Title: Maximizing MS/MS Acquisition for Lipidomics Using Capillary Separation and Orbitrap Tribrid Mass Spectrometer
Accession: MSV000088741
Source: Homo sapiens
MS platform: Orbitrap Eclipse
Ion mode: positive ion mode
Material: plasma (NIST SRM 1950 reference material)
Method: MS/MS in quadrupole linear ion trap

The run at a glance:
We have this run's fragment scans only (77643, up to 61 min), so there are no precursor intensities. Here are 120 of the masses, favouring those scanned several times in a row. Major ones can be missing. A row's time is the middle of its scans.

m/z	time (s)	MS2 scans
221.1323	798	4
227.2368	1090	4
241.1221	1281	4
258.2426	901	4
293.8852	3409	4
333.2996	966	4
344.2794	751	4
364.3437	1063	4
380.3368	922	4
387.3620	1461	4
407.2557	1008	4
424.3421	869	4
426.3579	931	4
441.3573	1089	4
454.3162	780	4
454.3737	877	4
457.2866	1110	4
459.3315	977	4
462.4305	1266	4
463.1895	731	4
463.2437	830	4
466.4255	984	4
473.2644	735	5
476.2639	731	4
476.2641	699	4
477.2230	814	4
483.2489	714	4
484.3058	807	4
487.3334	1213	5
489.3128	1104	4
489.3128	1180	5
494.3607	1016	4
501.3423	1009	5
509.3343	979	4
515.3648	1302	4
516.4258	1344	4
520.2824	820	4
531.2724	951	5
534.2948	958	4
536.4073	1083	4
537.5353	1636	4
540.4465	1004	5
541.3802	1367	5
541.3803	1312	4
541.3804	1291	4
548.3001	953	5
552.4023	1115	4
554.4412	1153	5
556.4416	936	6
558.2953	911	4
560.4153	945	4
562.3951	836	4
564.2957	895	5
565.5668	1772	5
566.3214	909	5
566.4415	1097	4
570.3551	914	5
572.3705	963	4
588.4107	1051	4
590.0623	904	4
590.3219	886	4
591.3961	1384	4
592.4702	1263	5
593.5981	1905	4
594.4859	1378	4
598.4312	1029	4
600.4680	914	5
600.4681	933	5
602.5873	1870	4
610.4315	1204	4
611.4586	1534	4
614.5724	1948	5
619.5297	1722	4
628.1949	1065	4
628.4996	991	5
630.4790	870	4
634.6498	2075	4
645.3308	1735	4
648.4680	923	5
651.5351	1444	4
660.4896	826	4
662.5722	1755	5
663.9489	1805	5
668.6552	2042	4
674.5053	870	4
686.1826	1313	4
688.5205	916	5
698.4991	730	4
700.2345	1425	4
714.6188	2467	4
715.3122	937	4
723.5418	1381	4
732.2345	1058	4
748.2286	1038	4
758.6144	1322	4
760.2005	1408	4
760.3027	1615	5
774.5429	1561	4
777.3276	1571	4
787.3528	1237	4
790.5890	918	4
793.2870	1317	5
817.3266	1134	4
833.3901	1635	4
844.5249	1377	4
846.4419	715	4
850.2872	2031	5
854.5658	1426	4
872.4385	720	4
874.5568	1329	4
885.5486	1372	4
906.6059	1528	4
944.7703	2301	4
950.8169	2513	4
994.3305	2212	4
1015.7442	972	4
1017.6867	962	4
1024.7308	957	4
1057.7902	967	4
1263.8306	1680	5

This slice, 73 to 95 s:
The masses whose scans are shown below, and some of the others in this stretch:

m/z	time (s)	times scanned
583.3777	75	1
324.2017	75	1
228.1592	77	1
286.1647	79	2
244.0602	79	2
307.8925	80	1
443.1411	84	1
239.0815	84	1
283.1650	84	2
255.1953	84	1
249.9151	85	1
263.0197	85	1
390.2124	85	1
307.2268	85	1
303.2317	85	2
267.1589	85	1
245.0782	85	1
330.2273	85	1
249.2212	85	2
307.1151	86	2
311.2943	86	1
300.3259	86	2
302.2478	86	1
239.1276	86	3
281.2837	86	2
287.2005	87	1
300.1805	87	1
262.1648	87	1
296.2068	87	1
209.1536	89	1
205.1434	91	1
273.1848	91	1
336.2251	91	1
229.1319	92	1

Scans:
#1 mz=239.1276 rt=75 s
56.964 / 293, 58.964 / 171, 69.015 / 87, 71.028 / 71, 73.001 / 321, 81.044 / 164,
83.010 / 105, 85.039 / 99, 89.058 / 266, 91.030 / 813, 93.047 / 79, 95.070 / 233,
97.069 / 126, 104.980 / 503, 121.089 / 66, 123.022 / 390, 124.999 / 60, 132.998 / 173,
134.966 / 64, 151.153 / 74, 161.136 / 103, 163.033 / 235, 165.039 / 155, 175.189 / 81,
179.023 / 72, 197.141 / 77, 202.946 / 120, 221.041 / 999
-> No confident match or formula.

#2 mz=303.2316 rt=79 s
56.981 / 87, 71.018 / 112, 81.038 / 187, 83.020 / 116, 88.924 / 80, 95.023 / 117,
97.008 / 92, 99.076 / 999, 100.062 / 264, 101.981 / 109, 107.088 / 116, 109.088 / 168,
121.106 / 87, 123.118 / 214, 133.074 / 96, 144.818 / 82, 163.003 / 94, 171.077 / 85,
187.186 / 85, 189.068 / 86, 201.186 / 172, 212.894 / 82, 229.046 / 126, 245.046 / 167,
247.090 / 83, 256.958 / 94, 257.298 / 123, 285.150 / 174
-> Tentative composition C20H31O2+. Much of the strong signal is not assigned to this ion.

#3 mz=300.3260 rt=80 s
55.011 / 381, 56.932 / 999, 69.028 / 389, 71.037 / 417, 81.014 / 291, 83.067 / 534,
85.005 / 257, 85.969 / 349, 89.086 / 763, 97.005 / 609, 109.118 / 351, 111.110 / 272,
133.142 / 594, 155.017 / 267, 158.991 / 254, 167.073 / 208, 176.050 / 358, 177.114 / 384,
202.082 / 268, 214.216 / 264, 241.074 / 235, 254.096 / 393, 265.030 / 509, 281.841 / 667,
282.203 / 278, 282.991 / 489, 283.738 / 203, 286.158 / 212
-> Tentative composition C19H42NO+. Much of the strong signal is not assigned to this ion.

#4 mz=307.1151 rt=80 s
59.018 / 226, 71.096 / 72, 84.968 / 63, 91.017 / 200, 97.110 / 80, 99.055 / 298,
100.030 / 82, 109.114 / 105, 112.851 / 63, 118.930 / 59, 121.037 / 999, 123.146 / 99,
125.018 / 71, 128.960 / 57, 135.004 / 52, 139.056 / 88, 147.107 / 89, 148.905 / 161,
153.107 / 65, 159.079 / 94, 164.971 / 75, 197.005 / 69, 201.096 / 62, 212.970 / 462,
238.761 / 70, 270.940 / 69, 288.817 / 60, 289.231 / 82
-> Tentative composition C14H20NaO6+. This ion alone may not settle the call. Much of the strong signal is not assigned to this ion.

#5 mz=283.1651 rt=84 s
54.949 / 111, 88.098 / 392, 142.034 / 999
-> Tentative composition C14H23N2O4+. This scan alone may not settle the call. Much of the strong signal is not assigned to this ion.

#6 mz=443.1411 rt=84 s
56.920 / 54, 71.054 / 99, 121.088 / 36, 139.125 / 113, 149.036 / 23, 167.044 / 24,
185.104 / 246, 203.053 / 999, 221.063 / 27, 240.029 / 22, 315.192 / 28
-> Tentative formulas, best first: C17H23N4O10+ 0.11.

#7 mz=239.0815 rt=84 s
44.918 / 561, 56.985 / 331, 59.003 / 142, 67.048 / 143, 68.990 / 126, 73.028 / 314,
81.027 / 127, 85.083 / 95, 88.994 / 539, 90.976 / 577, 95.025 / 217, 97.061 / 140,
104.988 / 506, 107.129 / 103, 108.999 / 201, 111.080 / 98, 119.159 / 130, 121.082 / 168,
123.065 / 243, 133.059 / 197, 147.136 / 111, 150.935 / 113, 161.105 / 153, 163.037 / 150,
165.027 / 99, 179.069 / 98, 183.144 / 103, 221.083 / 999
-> Unknown.

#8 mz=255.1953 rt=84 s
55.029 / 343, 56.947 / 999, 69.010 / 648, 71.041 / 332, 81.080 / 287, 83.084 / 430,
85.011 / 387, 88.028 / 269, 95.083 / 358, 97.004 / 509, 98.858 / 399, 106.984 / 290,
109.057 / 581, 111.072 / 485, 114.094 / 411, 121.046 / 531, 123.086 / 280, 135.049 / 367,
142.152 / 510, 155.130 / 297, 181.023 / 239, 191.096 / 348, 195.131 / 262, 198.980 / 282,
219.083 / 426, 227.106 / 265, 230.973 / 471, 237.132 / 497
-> Tentative composition C15H27O3+. Much of the strong signal is not assigned to this ion.

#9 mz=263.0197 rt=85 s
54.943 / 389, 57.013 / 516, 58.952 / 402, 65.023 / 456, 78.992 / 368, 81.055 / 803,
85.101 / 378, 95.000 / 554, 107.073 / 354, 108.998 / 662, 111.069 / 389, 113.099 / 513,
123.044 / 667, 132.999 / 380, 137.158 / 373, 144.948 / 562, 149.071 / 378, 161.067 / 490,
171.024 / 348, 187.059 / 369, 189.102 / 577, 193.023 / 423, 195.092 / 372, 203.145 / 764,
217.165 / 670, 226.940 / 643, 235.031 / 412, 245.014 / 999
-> Not annotated.

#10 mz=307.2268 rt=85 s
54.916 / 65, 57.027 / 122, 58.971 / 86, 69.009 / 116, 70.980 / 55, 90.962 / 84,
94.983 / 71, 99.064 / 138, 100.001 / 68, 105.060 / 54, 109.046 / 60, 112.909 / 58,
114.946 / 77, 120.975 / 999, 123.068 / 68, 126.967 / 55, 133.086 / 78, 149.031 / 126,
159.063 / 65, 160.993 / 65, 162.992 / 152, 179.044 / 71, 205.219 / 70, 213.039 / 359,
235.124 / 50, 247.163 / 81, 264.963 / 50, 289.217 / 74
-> Tentative composition C19H31O3+. Much of the strong signal is not assigned to this ion.

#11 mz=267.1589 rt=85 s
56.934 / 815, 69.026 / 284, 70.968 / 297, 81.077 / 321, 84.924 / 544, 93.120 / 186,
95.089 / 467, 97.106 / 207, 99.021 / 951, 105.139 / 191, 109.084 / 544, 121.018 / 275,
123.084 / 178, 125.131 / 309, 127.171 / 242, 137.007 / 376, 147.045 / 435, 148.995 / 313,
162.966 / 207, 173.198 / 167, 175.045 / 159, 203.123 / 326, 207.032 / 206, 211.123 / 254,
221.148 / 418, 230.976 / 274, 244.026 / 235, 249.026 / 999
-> Tentative composition C15H23O4+. Much of the strong signal is not assigned to this ion.

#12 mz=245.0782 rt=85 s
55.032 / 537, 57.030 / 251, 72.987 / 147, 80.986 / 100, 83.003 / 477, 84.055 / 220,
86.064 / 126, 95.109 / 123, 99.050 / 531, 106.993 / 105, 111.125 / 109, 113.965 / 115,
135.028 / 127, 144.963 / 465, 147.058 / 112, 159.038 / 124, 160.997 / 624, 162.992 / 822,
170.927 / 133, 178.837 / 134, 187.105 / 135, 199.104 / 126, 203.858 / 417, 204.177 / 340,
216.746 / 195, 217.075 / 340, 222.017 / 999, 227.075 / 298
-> Unknown.

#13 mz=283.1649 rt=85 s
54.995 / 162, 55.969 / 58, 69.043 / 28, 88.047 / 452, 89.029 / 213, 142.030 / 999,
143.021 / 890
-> Tentative composition C14H23N2O4+. This scan alone may not settle the call.

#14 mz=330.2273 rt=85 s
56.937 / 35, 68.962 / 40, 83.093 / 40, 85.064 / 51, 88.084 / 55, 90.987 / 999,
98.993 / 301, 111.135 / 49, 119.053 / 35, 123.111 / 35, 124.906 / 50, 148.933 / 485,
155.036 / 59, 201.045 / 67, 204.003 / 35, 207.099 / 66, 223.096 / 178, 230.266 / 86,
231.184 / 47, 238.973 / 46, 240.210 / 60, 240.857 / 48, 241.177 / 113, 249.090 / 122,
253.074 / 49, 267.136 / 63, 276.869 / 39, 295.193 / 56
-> Tentative composition C17H32NO5+. Much of the strong signal is not assigned to this ion.

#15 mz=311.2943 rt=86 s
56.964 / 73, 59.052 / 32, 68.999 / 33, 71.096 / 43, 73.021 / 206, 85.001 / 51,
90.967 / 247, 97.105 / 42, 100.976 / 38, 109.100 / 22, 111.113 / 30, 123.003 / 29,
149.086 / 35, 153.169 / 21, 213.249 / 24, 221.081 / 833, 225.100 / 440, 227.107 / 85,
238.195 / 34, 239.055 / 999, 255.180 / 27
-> Tentative composition C20H39O2+. Much of the strong signal is not assigned to this ion.

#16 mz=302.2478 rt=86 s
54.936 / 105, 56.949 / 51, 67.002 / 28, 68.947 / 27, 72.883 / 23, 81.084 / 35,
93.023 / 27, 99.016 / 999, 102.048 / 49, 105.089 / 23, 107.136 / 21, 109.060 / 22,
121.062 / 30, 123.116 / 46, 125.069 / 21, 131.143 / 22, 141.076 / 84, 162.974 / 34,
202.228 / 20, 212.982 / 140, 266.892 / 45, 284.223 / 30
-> Tentative composition C20H32NO+. Much of the strong signal is not assigned to this ion.

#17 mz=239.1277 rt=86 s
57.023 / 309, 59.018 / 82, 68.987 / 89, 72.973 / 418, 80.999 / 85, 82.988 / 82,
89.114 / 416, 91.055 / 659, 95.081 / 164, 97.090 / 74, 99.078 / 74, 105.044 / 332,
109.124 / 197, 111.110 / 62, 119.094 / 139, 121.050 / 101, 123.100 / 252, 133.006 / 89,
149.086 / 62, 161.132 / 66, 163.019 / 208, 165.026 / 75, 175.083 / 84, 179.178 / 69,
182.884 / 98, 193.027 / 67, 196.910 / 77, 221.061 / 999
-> Tentative composition C13H19O4+. This ion alone may not settle the call. Much of the strong signal is not assigned to this ion.

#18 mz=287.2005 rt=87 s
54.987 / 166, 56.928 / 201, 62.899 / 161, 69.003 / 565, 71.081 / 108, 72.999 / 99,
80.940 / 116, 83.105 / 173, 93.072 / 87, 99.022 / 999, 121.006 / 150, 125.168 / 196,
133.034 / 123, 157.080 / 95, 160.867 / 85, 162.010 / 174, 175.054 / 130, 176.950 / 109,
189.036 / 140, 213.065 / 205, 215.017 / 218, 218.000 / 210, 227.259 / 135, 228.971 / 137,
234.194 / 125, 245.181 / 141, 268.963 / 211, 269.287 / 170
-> Tentative composition C19H27O2+. Much of the strong signal is not assigned to this ion.

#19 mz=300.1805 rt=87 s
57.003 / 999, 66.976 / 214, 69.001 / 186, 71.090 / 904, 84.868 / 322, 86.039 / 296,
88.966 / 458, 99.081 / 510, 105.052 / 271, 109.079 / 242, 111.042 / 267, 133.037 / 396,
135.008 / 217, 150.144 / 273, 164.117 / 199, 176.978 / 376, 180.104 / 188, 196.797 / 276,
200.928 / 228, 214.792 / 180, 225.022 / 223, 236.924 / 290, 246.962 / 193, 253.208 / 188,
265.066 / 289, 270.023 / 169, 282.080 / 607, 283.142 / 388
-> Tentative composition C15H26NO5+. Much of the strong signal is not assigned to this ion.

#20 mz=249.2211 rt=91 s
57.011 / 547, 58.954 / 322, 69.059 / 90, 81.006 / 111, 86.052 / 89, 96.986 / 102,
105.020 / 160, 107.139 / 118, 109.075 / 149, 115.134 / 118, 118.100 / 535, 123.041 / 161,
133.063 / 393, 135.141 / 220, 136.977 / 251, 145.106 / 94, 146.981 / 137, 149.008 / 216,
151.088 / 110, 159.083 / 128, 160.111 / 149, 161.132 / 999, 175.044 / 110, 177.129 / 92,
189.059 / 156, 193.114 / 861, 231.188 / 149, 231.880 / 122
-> Tentative composition C17H29O+. Much of the strong signal is not assigned to this ion.

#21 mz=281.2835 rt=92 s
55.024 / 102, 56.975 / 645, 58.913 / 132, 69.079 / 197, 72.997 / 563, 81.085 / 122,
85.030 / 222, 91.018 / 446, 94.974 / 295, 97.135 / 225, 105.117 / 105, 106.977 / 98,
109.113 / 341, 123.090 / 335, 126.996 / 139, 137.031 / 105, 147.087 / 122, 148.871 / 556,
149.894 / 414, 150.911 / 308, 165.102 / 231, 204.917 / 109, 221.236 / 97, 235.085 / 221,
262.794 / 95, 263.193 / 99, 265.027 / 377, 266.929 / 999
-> No confident match or formula.

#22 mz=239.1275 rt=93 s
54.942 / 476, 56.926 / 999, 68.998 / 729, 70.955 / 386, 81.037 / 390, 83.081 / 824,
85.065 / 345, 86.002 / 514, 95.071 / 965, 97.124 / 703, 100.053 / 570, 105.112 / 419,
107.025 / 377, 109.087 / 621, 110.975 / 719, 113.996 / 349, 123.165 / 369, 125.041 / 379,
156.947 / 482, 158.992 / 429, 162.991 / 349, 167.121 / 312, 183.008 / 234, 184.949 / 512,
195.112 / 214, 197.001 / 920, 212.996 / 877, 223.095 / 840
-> Not annotated.

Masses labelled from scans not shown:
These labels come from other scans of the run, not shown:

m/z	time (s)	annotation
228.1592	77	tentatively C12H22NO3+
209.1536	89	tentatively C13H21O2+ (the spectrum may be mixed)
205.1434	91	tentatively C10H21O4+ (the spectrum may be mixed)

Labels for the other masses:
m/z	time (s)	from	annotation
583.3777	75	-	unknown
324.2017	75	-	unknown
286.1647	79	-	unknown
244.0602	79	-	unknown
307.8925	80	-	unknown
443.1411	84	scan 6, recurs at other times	unknown (perhaps background, or a peak's tail)
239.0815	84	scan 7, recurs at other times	unknown (perhaps background, or a peak's tail)
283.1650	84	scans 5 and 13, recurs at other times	tentatively C14H23N2O4+ (the spectrum may be mixed) (perhaps background, or a peak's tail)
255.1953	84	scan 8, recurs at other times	tentatively C15H27O3+ (the spectrum may be mixed) (perhaps background, or a peak's tail)
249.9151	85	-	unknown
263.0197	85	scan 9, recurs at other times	unknown (perhaps background, or a peak's tail)
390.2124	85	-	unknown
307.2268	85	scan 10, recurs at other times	tentatively C19H31O3+ (the spectrum may be mixed) (perhaps background, or a peak's tail)
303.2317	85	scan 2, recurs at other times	tentatively C20H31O2+ (the spectrum may be mixed) (perhaps background, or a peak's tail)
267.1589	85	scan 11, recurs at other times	tentatively C15H23O4+ (the spectrum may be mixed) (perhaps background, or a peak's tail)
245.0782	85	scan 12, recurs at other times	unknown (perhaps background, or a peak's tail)
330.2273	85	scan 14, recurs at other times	tentatively C17H32NO5+ (the spectrum may be mixed) (perhaps background, or a peak's tail)
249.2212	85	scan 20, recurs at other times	tentatively C17H29O+ (the spectrum may be mixed) (perhaps background, or a peak's tail)
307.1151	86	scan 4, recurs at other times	tentatively C14H20NaO6+ (the spectrum may be mixed) (perhaps background, or a peak's tail)
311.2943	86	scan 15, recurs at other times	tentatively C20H39O2+ (the spectrum may be mixed) (perhaps background, or a peak's tail)
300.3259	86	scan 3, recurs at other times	tentatively C19H42NO+ (the spectrum may be mixed) (perhaps background, or a peak's tail)
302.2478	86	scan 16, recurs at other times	tentatively C20H32NO+ (the spectrum may be mixed) (perhaps background, or a peak's tail)
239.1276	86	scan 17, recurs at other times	tentatively C13H19O4+ (the spectrum may be mixed) (perhaps background, or a peak's tail)
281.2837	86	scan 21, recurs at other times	unknown (perhaps background, or a peak's tail)
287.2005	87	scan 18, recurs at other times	tentatively C19H27O2+ (the spectrum may be mixed) (perhaps background, or a peak's tail)
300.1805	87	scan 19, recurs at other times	tentatively C15H26NO5+ (the spectrum may be mixed) (perhaps background, or a peak's tail)
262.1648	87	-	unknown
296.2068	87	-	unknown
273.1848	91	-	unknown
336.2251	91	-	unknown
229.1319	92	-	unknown